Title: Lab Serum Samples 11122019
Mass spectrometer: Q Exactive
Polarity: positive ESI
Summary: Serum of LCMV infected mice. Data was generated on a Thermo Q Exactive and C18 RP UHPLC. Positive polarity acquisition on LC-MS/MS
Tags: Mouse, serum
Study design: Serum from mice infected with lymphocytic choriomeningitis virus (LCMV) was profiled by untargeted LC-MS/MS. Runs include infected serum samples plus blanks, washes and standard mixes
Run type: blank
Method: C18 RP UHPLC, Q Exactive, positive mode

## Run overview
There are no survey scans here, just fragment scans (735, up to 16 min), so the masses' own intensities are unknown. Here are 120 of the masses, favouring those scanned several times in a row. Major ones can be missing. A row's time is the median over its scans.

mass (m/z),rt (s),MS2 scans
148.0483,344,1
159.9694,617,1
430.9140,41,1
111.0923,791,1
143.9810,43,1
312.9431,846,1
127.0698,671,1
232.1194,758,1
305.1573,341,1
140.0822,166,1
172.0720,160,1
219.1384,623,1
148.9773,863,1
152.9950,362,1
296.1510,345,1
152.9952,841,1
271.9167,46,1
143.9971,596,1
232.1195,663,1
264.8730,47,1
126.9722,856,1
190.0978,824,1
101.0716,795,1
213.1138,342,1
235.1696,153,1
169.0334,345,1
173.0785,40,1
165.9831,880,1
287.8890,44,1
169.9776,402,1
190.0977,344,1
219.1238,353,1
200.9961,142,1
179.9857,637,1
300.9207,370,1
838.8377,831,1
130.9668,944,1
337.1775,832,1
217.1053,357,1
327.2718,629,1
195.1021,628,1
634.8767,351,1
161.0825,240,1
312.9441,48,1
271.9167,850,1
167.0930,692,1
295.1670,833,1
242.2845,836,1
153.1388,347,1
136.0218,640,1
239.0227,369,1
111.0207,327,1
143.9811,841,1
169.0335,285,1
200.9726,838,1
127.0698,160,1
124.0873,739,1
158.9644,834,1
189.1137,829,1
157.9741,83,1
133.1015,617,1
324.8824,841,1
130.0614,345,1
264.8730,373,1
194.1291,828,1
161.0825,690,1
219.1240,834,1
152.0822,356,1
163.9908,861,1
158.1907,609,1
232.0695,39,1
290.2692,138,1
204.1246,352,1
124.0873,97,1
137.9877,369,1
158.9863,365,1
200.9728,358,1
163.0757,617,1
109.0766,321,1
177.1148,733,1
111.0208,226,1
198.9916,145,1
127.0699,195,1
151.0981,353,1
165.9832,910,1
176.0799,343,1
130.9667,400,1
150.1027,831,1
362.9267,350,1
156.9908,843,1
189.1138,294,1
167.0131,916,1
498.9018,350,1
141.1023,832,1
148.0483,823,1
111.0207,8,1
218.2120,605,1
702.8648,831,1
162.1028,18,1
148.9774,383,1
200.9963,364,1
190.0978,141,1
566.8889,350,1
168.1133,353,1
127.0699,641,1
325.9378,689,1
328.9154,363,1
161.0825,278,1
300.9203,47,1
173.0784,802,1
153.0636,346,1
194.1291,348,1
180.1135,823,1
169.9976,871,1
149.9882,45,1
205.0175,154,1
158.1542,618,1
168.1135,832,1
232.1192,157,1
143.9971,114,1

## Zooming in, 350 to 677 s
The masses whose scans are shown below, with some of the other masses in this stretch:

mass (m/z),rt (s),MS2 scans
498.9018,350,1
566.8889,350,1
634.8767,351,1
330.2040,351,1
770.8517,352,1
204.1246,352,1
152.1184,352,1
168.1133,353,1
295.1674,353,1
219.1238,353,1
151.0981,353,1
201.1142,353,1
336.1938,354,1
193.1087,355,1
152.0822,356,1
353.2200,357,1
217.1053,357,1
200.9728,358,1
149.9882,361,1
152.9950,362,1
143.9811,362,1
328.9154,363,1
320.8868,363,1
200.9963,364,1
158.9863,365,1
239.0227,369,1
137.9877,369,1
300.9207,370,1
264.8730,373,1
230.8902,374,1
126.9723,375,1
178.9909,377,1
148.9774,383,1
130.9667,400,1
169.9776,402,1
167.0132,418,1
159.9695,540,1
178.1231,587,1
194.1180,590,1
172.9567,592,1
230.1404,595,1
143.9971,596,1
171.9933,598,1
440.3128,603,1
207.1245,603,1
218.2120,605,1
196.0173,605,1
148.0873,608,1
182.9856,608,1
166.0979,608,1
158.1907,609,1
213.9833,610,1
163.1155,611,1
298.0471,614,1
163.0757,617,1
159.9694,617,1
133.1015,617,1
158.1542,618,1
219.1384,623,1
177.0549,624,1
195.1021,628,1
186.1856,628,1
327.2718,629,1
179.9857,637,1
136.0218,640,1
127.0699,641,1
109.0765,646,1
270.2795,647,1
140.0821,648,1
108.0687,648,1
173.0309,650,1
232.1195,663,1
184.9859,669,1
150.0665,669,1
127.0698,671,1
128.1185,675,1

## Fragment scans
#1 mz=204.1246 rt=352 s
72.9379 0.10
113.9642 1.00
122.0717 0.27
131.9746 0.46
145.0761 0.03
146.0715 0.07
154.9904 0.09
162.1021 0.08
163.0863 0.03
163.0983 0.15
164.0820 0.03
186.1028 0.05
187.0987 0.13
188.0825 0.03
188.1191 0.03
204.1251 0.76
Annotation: Tentative composition C10H14N5+. This spectrum alone may not be enough to confirm it.

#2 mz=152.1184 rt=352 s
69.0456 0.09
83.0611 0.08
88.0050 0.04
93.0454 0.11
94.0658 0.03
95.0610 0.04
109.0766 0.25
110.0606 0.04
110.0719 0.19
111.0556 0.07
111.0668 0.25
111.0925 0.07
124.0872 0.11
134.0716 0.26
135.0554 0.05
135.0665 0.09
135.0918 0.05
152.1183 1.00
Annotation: Ion C8H14N3+, likely [M+H]+ of C8H13N3; structure open.
Annotated peaks:
m/z 69.0456 C3H5N2+ loss of C5H9N
m/z 83.0611 C4H7N2+ loss of C4H7N
m/z 93.0454 C5H5N2+ loss of C3H9N
m/z 94.0658 C6H8N+ loss of C2H6N2
m/z 95.0610 C5H7N2+ loss of C3H7N
m/z 109.0766 C6H9N2+ loss of C2H5N
m/z 110.0719 C5H8N3+ loss of C3H6
m/z 111.0925 C6H11N2+ loss of C2H3N
m/z 124.0872 C6H10N3+ loss of C2H4
m/z 135.0918 C8H11N2+ loss of NH3
m/z 152.1183 C8H14N3+ precursor

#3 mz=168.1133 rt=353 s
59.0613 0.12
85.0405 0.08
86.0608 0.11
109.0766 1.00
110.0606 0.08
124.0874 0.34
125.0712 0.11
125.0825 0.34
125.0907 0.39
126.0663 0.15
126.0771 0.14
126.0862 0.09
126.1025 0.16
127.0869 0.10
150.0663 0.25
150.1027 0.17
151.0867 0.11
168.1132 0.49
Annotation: Ion C8H14N3O+, likely [M+H]+ of C8H13N3O; structure open.
Annotated peaks:
m/z 59.0613 C2H7N2+
m/z 85.0405 C3H5N2O+ loss of C5H9N
m/z 86.0608 C4H8NO+ loss of C4H6N2
m/z 109.0766 C6H9N2+ loss of C2H5NO
m/z 110.0606 C6H8NO+ loss of C2H6N2
m/z 124.0874 C6H10N3+ loss of C2H4O
m/z 125.0712 C6H9N2O+ loss of C2H5N
m/z 126.0663 C5H8N3O+ loss of C3H6
m/z 126.1025 C6H12N3+ loss of C2H2O
m/z 127.0869 C6H11N2O+ loss of C2H3N
m/z 150.1027 C8H12N3+ loss of H2O
m/z 151.0867 C8H11N2O+ loss of NH3
m/z 168.1132 C8H14N3O+ precursor

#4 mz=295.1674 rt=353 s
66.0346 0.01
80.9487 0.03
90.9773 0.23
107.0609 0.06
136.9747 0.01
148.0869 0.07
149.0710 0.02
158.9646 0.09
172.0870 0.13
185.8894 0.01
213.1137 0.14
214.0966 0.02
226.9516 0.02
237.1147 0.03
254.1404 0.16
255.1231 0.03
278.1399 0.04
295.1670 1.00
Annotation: Composition C16H19N6+; not identified further.
Annotated peaks:
m/z 66.0346 C4H4N+
m/z 107.0609 C6H7N2+
m/z 148.0869 C8H10N3+
m/z 172.0870 C10H10N3+
m/z 213.1137 C12H13N4+ loss of C4H6N2
m/z 237.1147 C14H13N4+ loss of C2H6N2
m/z 254.1404 C14H16N5+ loss of C2H3N
m/z 295.1670 C16H19N6+ precursor

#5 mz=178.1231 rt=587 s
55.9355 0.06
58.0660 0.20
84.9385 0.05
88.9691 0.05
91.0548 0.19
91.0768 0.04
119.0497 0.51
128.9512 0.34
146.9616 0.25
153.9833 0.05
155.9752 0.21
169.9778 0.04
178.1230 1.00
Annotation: Composition C11H16NO+; not identified further.

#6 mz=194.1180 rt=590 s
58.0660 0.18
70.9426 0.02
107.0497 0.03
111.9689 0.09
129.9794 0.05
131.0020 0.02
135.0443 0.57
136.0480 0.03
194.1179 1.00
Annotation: [M]+ of C11H16NO2; best candidate, uncertain: (4-carboxyphenyl)methyl-trimethylazanium, C[N+](C)(C)Cc1ccc(C(=O)O)cc1.
Annotated peaks:
m/z 58.0660 C3H8N+
m/z 107.0497 C7H7O+ loss of C4H9NO
m/z 135.0443 C8H7O2+ loss of C3H9N
m/z 194.1179 C11H16NO2+ precursor
Ranked candidates for C11H16NO2 [M]+:
(4-carboxyphenyl)methyl-trimethylazanium, C[N+](C)(C)Cc1ccc(C(=O)O)cc1 0.58
(3-carboxyphenyl)methyl-trimethylazanium, C[N+](C)(C)Cc1cccc(C(=O)O)c1 0.06
something else 0.36

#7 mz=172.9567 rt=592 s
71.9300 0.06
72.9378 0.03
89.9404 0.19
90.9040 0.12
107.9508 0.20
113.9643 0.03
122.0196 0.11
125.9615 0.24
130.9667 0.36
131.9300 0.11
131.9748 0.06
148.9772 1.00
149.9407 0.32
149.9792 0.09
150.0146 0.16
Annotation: Reads as inorganic or metal-containing ion.

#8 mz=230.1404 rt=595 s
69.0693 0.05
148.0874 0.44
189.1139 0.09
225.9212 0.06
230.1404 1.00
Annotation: Ion C12H16N5+, likely [M+H]+ of C12H15N5; structure open.
Annotated peaks:
m/z 69.0693 C5H9+
m/z 148.0874 C8H10N3+ loss of C4H6N2
m/z 189.1139 C10H13N4+ loss of C2H3N
m/z 230.1404 C12H16N5+ precursor

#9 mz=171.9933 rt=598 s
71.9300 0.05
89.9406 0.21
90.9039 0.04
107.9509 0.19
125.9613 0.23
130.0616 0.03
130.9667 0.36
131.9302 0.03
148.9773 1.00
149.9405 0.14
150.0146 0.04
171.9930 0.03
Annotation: Reads as inorganic or metal-containing ion.

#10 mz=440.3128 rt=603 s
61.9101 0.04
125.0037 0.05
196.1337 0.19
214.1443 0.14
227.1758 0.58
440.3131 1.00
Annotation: Tentative formulas, best first: C23H42N3O5+, score 0.58. Top candidate: [M+H]+ of C23H41N3O5. Assuming C23H42N3O5+: peaks explained: 227.1758 C12H23N2O2+, 214.1443 C11H20NO3+, 196.1337 C11H18NO2+. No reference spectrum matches.

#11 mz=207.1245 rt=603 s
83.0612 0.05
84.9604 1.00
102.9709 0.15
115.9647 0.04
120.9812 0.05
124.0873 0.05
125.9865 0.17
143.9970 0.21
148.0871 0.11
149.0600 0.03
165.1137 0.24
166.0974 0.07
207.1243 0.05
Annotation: Composition C10H15N4O+; not identified further. A better scan would help confirm this. Some main peaks are unassigned, so the spectrum may be mixed.

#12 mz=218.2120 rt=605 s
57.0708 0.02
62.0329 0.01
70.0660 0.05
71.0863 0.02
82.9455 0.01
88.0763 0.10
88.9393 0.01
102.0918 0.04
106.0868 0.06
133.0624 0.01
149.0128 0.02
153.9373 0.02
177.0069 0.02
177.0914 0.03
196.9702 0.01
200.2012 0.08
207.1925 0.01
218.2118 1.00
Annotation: [M+H]+ of C12H27NO2; best candidate, uncertain: 2-[2-hydroxyethyl(octyl)amino]ethanol, CCCCCCCCN(CCO)CCO. Class: Organonitrogen compounds.
Annotated peaks:
m/z 57.0708 C4H9+
m/z 70.0660 C4H8N+
m/z 71.0863 C5H11+
m/z 88.0763 C4H10NO+
m/z 102.0918 C5H12NO+
m/z 106.0868 C4H12NO2+
m/z 200.2012 C12H26NO+ loss of H2O
m/z 218.2118 C12H28NO2+ precursor
Ranked candidates:
2-[2-hydroxyethyl(octyl)amino]ethanol, CCCCCCCCN(CCO)CCO as [M+H]+ 0.57
Dodecanoic acid, CCCCCCCCCCCC(=O)O as [M+NH4]+ 0.07
something else 0.36

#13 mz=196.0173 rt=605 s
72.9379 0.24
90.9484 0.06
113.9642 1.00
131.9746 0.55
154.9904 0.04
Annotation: Reads as inorganic or metal-containing ion.

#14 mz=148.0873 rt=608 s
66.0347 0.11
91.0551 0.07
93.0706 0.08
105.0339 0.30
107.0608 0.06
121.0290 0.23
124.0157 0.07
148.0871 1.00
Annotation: Tentative composition C8H10N3+.

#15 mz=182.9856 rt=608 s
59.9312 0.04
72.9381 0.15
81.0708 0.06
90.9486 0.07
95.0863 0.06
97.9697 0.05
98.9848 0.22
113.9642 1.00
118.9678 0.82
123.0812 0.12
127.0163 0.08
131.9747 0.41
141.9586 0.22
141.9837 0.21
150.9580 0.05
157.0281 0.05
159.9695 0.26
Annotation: Reads as inorganic or metal-containing ion.

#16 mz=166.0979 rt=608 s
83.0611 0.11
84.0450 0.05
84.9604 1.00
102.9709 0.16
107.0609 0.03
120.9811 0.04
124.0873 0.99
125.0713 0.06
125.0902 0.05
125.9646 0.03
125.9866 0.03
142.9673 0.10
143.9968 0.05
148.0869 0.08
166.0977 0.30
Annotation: Tentative composition C8H12N3O+.

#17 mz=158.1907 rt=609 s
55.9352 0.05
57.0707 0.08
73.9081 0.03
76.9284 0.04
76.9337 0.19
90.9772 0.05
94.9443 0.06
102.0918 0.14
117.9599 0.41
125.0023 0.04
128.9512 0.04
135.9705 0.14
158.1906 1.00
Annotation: Tentative composition C10H24N+.

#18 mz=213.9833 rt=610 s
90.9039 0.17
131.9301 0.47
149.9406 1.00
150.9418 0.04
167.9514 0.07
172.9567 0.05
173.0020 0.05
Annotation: Reads as inorganic or metal-containing ion.

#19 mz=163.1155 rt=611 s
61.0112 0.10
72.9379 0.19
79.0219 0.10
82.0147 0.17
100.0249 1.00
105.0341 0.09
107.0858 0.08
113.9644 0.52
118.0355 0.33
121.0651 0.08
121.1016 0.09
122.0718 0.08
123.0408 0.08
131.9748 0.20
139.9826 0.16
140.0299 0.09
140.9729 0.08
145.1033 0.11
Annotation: Tentative composition C8H19OS+. This spectrum alone may not be enough to confirm it. Some main peaks are unassigned, so the spectrum may be mixed.

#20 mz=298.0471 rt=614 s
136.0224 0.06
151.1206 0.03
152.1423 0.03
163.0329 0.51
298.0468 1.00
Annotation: Ion C15H12N3S2+, likely [M+H]+ of C15H11N3S2; structure open.
Annotated peaks:
m/z 136.0224 C7H6NS+
m/z 163.0329 C8H7N2S+
m/z 298.0468 C15H12N3S2+ precursor
Ranked candidates for C15H11N3S2 [M+H]+:
Cc1nc(-c2nc3ccccc3s2)c2cc(C)sc2n1 0.11
something else 0.89

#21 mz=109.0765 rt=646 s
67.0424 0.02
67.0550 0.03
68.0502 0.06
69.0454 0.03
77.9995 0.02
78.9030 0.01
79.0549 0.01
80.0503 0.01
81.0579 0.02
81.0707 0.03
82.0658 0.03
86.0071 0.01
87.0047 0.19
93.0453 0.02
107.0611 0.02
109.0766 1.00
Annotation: Composition C6H9N2+; not identified further.

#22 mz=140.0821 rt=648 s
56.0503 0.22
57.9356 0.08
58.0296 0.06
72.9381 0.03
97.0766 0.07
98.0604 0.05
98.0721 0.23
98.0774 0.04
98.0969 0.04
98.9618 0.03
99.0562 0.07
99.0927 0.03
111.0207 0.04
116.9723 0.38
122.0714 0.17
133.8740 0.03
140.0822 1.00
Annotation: Ion C6H10N3O+, likely [M+H]+ of C6H9N3O; structure open. Class: Organonitrogen compounds.
Annotated peaks:
m/z 56.0503 C3H6N+ loss of C3H4N2O
m/z 58.0296 C2H4NO+ loss of C4H6N2
m/z 97.0766 C5H9N2+ loss of HNCO
m/z 98.0604 C5H8NO+ loss of CH2N2
m/z 98.0721 C4H8N3+ loss of C2H2O
m/z 99.0562 C4H7N2O+ loss of C2H3N
m/z 122.0714 C6H8N3+ loss of H2O
m/z 140.0822 C6H10N3O+ precursor
Ranked candidates for C6H9N3O [M+H]+:
4-Amino-5-hydroxymethyl-2-methylpyrimidine, Cc1ncc(CO)c(=N)[nH]1 0.41
N-(1-methylpyrazol-4-yl)acetamide, CC(=O)Nc1cnn(C)c1 0.05
something else 0.54

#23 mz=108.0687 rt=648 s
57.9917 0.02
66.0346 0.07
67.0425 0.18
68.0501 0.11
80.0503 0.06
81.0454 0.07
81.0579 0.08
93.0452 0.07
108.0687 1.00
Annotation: Precursor loses HCN to 81.0579. By mass alone: 93.0452 C5H5N2+, 81.0454 C4H5N2+, 80.0503 C5H6N+, 68.0501 C4H6N+, 66.0346 C4H4N+. Formula: undetermined. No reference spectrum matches.

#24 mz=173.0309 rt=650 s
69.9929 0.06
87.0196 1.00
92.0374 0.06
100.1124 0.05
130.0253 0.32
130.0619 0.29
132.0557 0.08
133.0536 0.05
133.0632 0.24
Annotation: Tentative composition C4H5N4O4+.
Annotated peaks:
m/z 69.9929 C2NO2+
m/z 87.0196 C2H3N2O2+ loss of C2H2N2O2
m/z 130.0253 C3H4N3O3+ loss of HNCO

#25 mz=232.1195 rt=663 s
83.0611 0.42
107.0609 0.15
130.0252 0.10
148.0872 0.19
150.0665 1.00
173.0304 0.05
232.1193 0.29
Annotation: Ion C11H14N5O+, likely [M+H]+ of C11H13N5O; structure open.
Annotated peaks:
m/z 83.0611 C4H7N2+
m/z 107.0609 C6H7N2+
m/z 148.0872 C8H10N3+ loss of C3H4N2O
m/z 150.0665 C7H8N3O+ loss of C4H6N2
m/z 232.1193 C11H14N5O+ precursor

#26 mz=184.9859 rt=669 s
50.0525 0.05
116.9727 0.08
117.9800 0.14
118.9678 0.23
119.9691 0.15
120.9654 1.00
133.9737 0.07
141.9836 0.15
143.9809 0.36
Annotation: Reads as inorganic or metal-containing ion.

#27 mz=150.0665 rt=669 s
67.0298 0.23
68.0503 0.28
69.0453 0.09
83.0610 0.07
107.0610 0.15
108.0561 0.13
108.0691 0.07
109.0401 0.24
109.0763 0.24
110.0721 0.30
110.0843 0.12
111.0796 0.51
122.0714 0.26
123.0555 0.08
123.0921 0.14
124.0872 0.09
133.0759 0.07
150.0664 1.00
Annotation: Composition C7H8N3O+; not identified further.
Annotated peaks:
m/z 67.0298 C3H3N2+ loss of C4H5NO
m/z 68.0503 C4H6N+ loss of C3H2N2O
m/z 69.0453 C3H5N2+ loss of C4H3NO
m/z 83.0610 C4H7N2+ loss of C3HNO
m/z 107.0610 C6H7N2+ loss of HNCO
m/z 108.0561 C5H6N3+ loss of C2H2O
m/z 108.0691 C6H8N2+•
m/z 109.0401 C5H5N2O+ loss of C2H3N
m/z 122.0714 C6H8N3+ loss of CO
m/z 123.0555 C6H7N2O+ loss of HCN
m/z 150.0664 C7H8N3O+ precursor

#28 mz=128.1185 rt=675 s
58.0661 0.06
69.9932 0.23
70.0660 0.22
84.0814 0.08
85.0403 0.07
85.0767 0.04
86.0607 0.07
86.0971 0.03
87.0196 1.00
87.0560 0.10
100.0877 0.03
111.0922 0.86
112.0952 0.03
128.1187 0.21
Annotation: Tentative composition C6H14N3+. A better scan would help confirm this.

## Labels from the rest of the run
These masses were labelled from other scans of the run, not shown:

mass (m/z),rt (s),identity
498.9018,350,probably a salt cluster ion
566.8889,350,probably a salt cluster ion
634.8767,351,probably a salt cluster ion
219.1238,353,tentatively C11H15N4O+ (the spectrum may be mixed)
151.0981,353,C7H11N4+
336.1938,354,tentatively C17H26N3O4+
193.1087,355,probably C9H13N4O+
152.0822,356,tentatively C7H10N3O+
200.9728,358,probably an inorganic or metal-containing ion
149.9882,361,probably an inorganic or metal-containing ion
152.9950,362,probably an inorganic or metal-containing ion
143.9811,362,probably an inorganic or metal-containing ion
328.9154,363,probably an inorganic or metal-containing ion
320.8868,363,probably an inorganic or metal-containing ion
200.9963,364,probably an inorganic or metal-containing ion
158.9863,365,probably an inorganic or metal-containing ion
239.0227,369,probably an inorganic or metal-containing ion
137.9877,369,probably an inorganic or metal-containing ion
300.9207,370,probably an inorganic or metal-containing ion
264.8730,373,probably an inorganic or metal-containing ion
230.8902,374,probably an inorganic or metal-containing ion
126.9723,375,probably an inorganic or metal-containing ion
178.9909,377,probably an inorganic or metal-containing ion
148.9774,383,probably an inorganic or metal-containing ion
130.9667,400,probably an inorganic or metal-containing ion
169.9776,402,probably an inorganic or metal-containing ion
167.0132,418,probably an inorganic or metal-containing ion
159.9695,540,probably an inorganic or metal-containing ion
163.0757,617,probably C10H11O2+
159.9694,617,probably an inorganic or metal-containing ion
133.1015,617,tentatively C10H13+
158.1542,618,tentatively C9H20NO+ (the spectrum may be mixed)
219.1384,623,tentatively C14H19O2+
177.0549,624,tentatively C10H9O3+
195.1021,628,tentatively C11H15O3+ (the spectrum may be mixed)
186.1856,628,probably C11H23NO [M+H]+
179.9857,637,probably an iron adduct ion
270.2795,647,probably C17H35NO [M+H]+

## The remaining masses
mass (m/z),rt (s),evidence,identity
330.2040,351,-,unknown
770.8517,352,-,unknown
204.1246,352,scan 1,tentatively C10H14N5+
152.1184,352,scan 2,probably C8H13N3 [M+H]+
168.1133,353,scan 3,probably C8H13N3O [M+H]+
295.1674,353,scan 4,C16H19N6+
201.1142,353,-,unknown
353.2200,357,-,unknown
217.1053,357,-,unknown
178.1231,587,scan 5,probably C11H16NO+
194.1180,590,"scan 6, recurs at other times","tentatively (4-carboxyphenyl)methyl-trimethylazanium, C11H16NO2 [M]+, usually a lab contaminant (perhaps background, or a peak's tail)"
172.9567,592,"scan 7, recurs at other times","probably an inorganic or metal-containing ion (perhaps background, or a peak's tail)"
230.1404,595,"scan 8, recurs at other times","probably C12H15N5 [M+H]+ (perhaps background, or a peak's tail)"
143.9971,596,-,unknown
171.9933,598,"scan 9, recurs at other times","probably an inorganic or metal-containing ion (perhaps background, or a peak's tail)"
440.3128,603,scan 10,unknown
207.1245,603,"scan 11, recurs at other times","probably C10H15N4O+ (the spectrum may be mixed) (perhaps background, or a peak's tail)"
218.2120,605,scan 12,"tentatively 2-[2-hydroxyethyl(octyl)amino]ethanol, C12H27NO2 [M+H]+, usually a lab contaminant"
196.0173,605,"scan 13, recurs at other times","probably an inorganic or metal-containing ion (perhaps background, or a peak's tail)"
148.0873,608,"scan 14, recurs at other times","tentatively C8H10N3+ (perhaps background, or a peak's tail)"
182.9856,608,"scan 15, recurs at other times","probably an inorganic or metal-containing ion (perhaps background, or a peak's tail)"
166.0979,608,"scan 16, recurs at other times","tentatively C8H12N3O+ (perhaps background, or a peak's tail)"
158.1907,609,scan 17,tentatively C10H24N+
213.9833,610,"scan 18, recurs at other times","probably an inorganic or metal-containing ion (perhaps background, or a peak's tail)"
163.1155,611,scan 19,tentatively C8H19OS+ (the spectrum may be mixed)
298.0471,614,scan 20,probably C15H11N3S2 [M+H]+
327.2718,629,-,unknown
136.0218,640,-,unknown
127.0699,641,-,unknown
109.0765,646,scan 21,probably C6H9N2+
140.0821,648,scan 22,probably C6H9N3O [M+H]+
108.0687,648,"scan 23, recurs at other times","unknown (perhaps background, or a peak's tail)"
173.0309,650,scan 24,tentatively C4H5N4O4+
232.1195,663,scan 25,probably C11H13N5O [M+H]+
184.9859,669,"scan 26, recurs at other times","probably an inorganic or metal-containing ion (perhaps background, or a peak's tail)"
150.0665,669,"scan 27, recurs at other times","C7H8N3O+ (perhaps background, or a peak's tail)"
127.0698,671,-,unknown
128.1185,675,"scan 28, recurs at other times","tentatively C6H14N3+ (perhaps background, or a peak's tail)"